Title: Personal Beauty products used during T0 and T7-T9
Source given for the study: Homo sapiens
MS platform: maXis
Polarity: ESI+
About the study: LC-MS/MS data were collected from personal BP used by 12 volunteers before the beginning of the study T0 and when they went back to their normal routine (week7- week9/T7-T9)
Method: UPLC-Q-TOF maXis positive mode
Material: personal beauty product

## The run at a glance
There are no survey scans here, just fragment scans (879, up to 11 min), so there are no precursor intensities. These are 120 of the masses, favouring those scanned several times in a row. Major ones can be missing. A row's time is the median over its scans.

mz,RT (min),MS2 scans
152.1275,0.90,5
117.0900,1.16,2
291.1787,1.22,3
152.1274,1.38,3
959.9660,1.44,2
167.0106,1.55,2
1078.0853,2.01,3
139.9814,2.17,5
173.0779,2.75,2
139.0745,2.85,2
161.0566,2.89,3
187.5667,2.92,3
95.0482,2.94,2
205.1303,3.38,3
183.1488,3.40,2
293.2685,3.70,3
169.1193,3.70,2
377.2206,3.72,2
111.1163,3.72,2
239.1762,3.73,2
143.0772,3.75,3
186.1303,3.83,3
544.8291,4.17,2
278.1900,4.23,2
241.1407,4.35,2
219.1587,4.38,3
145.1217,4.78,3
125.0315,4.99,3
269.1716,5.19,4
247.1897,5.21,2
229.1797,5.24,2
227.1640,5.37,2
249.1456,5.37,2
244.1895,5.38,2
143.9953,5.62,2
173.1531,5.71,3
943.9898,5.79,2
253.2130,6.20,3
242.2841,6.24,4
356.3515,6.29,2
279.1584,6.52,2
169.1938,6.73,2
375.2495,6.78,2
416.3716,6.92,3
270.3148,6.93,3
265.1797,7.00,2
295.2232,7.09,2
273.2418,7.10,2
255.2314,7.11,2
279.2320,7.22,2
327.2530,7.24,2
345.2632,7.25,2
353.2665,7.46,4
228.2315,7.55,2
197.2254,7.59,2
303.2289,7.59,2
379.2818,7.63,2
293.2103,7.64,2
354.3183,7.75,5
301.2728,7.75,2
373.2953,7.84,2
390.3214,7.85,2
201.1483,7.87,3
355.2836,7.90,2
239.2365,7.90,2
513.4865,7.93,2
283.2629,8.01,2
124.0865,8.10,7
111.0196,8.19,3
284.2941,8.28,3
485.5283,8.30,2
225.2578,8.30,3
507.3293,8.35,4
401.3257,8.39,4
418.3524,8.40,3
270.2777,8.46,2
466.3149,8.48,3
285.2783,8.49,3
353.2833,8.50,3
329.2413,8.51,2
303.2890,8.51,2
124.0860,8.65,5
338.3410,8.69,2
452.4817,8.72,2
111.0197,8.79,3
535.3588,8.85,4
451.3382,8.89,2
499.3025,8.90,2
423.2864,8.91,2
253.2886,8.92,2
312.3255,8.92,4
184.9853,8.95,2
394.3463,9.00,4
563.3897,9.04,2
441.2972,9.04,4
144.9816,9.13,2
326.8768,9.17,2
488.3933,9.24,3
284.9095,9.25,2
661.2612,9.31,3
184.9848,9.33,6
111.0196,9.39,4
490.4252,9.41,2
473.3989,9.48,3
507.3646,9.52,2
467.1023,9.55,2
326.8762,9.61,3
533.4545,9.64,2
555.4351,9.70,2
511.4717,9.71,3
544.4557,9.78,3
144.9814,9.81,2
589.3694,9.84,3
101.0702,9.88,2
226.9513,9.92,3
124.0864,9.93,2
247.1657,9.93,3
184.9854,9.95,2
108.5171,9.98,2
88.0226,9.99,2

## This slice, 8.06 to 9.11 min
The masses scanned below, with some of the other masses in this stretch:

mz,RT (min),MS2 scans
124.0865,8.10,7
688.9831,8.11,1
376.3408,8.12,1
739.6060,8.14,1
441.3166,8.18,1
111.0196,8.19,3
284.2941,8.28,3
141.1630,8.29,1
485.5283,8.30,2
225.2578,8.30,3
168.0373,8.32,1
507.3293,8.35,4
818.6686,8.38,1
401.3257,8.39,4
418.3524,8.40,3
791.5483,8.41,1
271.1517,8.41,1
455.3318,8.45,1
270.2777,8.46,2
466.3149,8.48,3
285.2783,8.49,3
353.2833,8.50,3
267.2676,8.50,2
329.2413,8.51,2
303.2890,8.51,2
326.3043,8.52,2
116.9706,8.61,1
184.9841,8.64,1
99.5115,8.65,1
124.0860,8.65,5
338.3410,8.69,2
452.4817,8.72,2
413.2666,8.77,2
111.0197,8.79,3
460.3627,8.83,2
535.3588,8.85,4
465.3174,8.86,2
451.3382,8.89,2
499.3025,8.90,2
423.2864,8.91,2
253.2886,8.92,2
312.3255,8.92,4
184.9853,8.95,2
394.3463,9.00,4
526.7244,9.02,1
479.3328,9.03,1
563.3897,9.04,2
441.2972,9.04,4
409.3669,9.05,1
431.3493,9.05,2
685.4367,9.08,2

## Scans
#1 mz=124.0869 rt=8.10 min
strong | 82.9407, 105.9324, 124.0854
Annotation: Best ion formula, uncertain: C6H10N3+. A better scan would help confirm this.

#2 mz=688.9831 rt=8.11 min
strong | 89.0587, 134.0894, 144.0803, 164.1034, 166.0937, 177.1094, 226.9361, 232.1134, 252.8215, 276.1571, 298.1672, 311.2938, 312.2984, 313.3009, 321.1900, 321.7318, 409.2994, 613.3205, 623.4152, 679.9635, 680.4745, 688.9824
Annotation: Small ions: 89.0587 C4H9O2+.

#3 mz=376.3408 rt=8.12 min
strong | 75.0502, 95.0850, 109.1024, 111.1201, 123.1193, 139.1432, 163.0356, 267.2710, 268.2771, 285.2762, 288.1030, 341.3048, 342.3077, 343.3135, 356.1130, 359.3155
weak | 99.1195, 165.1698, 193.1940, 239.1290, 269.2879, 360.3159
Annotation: Tentatively the lipid MG 18:0 (C21H42O4, [M+NH4]+). Estimated probability 0.58.
Assigned peaks:
- 95.0850 C7H11+
- 109.1024 C8H13+
- 193.1940 C14H25+
- 285.2762 C18H37O2+ (loss of C3H9NO2)
- 341.3048 C21H41O3+ (loss of H2O + NH3)
- 359.3155 C21H43O4+ (loss of NH3)

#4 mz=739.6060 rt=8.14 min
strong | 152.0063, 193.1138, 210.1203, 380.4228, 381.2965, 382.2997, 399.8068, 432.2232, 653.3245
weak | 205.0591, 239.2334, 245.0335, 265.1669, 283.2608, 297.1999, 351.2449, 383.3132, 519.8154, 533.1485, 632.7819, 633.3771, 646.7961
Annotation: Elutes with scan 3, and together they fit one molecule, C21H42O4, as [M+NH4]+ there and [2M+Na]+ here. The ion is then C42H84NaO8+.

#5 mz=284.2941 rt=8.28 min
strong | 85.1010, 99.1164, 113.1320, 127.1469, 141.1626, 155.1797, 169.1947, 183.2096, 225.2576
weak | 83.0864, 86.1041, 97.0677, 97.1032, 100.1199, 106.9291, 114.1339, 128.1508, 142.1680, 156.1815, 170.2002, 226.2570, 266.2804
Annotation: The ion is C18H38NO+. Estimated probability 0.99.
Assigned peaks:
- 85.1010 C6H13+
- 99.1164 C7H15+
- 113.1320 C8H17+
- 127.1469 C9H19+
- 141.1626 C10H21+
- 155.1797 C11H23+
- 169.1947 C12H25+
- 183.2096 C13H27+
- 225.2576 C16H33+ (loss of C2H5NO)

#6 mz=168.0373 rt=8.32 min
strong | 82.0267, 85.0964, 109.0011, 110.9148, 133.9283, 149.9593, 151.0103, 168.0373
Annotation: Mass differences fit NH3 to 151.0103. Ranked ion formulas (unconfirmed): C4H7N3NaO3+, score 0.44.

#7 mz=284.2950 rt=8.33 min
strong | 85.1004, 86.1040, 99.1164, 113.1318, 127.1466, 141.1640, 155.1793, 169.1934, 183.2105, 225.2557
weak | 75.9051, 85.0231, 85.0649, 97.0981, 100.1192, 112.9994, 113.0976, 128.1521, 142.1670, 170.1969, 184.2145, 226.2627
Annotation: The ion is C18H38NO+. Estimated probability 0.99.
Assigned peaks:
- 85.1004 C6H13+
- 99.1164 C7H15+
- 113.1318 C8H17+
- 127.1466 C9H19+
- 141.1640 C10H21+
- 155.1793 C11H23+
- 183.2105 C13H27+
- 225.2557 C16H33+ (loss of C2H5NO)

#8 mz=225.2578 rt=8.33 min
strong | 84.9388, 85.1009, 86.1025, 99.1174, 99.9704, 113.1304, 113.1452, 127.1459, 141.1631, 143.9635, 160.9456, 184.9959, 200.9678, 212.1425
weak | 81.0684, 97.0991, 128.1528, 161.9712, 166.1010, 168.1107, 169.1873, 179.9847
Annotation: The ion is C16H33+. Estimated probability 0.94.
Assigned peaks:
- 85.1009 C6H13+
- 99.1174 C7H15+
- 141.1631 C10H21+ (loss of C6H12)

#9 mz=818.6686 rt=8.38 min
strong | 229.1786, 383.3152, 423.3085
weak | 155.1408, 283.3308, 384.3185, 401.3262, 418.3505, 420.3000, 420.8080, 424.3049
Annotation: C46H92NO10+; most likely C23H44O5 as [2M+NH4]+. No structure assigned. This ion alone may not settle the call. Estimated probability 0.75.
Assigned peaks:
- 229.1786 C13H25O3+
- 383.3152 C23H43O4+
- 418.3505 C23H48NO5+
- 423.3085 C25H43O5+

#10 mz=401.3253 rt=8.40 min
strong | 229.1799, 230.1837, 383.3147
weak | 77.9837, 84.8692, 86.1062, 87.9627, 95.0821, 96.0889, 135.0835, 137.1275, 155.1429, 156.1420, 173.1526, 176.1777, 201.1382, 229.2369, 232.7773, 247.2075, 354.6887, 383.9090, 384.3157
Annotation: Comes out with scan 9, and together they fit one molecule, C23H44O5, as [2M+NH4]+ there and [M+H]+ here. So this ion is probably C23H45O5+.
Assigned peaks:
- 155.1429 C10H19O+
- 173.1526 C10H21O2+
- 229.1799 C13H25O3+
- 383.3147 C23H43O4+ (loss of H2O)

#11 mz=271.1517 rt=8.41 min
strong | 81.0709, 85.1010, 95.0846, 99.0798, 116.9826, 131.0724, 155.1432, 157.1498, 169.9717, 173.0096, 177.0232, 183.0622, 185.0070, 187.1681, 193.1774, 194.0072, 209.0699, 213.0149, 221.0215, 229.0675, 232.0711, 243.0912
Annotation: Small ions: 85.1010 C6H13+, 81.0709 C6H9+.

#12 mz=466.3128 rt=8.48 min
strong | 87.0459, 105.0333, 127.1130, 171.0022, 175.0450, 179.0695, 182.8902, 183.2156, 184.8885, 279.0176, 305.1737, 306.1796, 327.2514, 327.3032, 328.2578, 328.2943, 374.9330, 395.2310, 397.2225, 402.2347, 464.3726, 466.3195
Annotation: Best ion formula, uncertain: C26H44NO6+. A better scan would help confirm this.

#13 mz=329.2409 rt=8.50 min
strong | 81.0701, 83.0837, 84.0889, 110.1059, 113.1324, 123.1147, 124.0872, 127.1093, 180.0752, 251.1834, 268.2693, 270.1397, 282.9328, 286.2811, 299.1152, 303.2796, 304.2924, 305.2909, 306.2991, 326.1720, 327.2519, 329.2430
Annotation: Small ions: 113.1324 C8H17+, 81.0701 C6H9+.

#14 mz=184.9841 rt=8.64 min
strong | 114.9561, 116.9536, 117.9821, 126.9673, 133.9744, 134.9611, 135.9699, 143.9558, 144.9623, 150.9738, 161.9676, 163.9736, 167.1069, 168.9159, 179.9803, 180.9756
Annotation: Likely inorganic or metal-containing ion. A better scan would help confirm this. Estimated probability 0.74.

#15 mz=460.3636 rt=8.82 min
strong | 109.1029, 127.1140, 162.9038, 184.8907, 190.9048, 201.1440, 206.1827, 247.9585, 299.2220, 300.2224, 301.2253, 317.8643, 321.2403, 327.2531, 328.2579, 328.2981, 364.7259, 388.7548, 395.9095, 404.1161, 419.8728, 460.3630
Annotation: Best ion formula, uncertain: C25H50NO6+.

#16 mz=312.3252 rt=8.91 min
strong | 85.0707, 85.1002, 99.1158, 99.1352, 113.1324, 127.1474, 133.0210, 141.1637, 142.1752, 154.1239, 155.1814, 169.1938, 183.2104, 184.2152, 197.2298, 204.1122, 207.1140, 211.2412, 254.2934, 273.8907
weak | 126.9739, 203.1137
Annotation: The ion is C20H42NO+. Estimated probability 0.98.
Assigned peaks:
- 85.1002 C6H13+
- 99.1158 C7H15+
- 113.1324 C8H17+
- 127.1474 C9H19+
- 141.1637 C10H21+
- 169.1938 C12H25+
- 183.2104 C13H27+
- 211.2412 C15H31+

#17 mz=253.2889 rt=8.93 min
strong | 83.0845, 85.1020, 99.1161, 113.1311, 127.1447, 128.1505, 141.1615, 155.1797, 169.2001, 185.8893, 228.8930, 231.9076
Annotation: The ion is C18H37+. Estimated probability 0.99.
Assigned peaks:
- 83.0845 C6H11+
- 85.1020 C6H13+
- 99.1161 C7H15+
- 113.1311 C8H17+
- 155.1797 C11H23+ (loss of C7H14)

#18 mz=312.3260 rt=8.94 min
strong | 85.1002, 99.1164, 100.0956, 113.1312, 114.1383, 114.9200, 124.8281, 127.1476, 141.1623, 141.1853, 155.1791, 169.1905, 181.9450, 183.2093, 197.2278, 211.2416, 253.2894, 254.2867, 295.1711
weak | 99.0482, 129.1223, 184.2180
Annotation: The ion is C20H42NO+. Estimated probability 0.98.
Assigned peaks:
- 85.1002 C6H13+
- 99.1164 C7H15+
- 113.1312 C8H17+
- 127.1476 C9H19+
- 141.1623 C10H21+
- 155.1791 C11H23+
- 183.2093 C13H27+
- 197.2278 C14H29+
- 211.2416 C15H31+
- 253.2894 C18H37+ (loss of C2H5NO)

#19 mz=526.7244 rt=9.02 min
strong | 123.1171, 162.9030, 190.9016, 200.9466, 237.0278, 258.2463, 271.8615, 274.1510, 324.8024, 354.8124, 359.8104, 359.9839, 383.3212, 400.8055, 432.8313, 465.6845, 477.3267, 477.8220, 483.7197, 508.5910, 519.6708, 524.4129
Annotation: Mass differences fit HNCO to 483.7197. Small ions: 123.1171 C9H15+.

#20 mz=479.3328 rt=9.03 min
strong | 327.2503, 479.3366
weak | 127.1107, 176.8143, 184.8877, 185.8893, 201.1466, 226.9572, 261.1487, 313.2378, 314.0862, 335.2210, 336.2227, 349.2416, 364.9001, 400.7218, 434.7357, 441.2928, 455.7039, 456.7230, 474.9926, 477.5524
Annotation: Best ion formula, uncertain: C26H48NaO6+.

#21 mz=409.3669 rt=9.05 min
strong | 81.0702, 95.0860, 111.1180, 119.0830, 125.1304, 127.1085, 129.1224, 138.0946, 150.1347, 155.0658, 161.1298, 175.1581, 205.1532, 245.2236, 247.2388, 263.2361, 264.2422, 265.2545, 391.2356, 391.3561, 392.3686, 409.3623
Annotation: Mass differences fit H2O to 391.3561. Small ions: 111.1180 C8H15+, 95.0860 C7H11+, 81.0702 C6H9+.

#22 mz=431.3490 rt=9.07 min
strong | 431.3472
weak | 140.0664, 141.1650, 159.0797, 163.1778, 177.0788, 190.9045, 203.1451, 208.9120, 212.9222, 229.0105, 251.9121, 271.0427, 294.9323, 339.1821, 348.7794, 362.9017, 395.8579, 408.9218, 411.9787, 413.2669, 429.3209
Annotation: Best ion formula, uncertain: C26H48NaO3+. This ion alone may not settle the call.

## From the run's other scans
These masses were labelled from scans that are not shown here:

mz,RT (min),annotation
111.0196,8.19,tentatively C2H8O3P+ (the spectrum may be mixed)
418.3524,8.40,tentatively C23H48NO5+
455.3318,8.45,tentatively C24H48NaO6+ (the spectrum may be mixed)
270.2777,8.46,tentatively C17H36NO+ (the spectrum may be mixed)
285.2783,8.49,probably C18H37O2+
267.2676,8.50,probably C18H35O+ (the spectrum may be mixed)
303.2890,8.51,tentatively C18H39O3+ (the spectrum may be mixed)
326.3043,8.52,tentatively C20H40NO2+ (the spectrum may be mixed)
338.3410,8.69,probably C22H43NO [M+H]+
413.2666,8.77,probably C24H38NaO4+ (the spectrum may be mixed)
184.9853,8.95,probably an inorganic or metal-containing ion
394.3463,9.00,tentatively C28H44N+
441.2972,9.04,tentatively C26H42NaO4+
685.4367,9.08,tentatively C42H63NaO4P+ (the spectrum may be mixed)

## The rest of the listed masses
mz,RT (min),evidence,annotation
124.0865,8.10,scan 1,tentatively C6H10N3+
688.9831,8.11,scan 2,unknown
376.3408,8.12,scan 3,"tentatively MG 18:0, C21H42O4 [M+NH4]+"
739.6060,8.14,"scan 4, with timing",probably [2M+Na]+ of the molecule that gives 376.3408 (tentatively MG 18:0)
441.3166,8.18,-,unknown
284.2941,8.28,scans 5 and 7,C18H38NO+
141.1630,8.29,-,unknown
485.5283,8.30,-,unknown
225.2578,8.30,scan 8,C16H33+
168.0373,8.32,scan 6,unknown
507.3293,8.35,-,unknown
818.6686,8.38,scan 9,probably C23H44O5 [2M+NH4]+
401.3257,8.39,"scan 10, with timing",probably [M+H]+ of the molecule that gives 818.6686 (C23H44O5)
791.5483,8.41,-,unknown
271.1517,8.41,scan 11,unknown
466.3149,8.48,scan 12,tentatively C26H44NO6+
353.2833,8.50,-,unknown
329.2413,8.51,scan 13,unknown
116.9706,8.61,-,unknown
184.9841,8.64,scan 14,probably an inorganic or metal-containing ion
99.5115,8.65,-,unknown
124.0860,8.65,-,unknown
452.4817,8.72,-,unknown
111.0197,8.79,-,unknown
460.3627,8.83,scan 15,tentatively C25H50NO6+
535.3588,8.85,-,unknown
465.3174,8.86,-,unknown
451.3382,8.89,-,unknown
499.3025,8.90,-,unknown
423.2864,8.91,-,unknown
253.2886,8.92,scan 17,C18H37+
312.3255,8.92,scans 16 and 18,C20H42NO+
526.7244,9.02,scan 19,unknown
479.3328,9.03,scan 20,tentatively C26H48NaO6+
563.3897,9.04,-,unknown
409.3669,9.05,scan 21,unknown
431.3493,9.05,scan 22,tentatively C26H48NaO3+

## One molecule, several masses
- At 8.12 min, 2 masses probably come from one molecule, tentatively MG 18:0 (C21H42O4): 376.3408 [M+NH4]+ and 739.6060 [2M+Na]+.
- At 8.38 min, 2 masses probably come from one molecule, C23H44O5: 818.6686 [2M+NH4]+ and 401.3257 [M+H]+.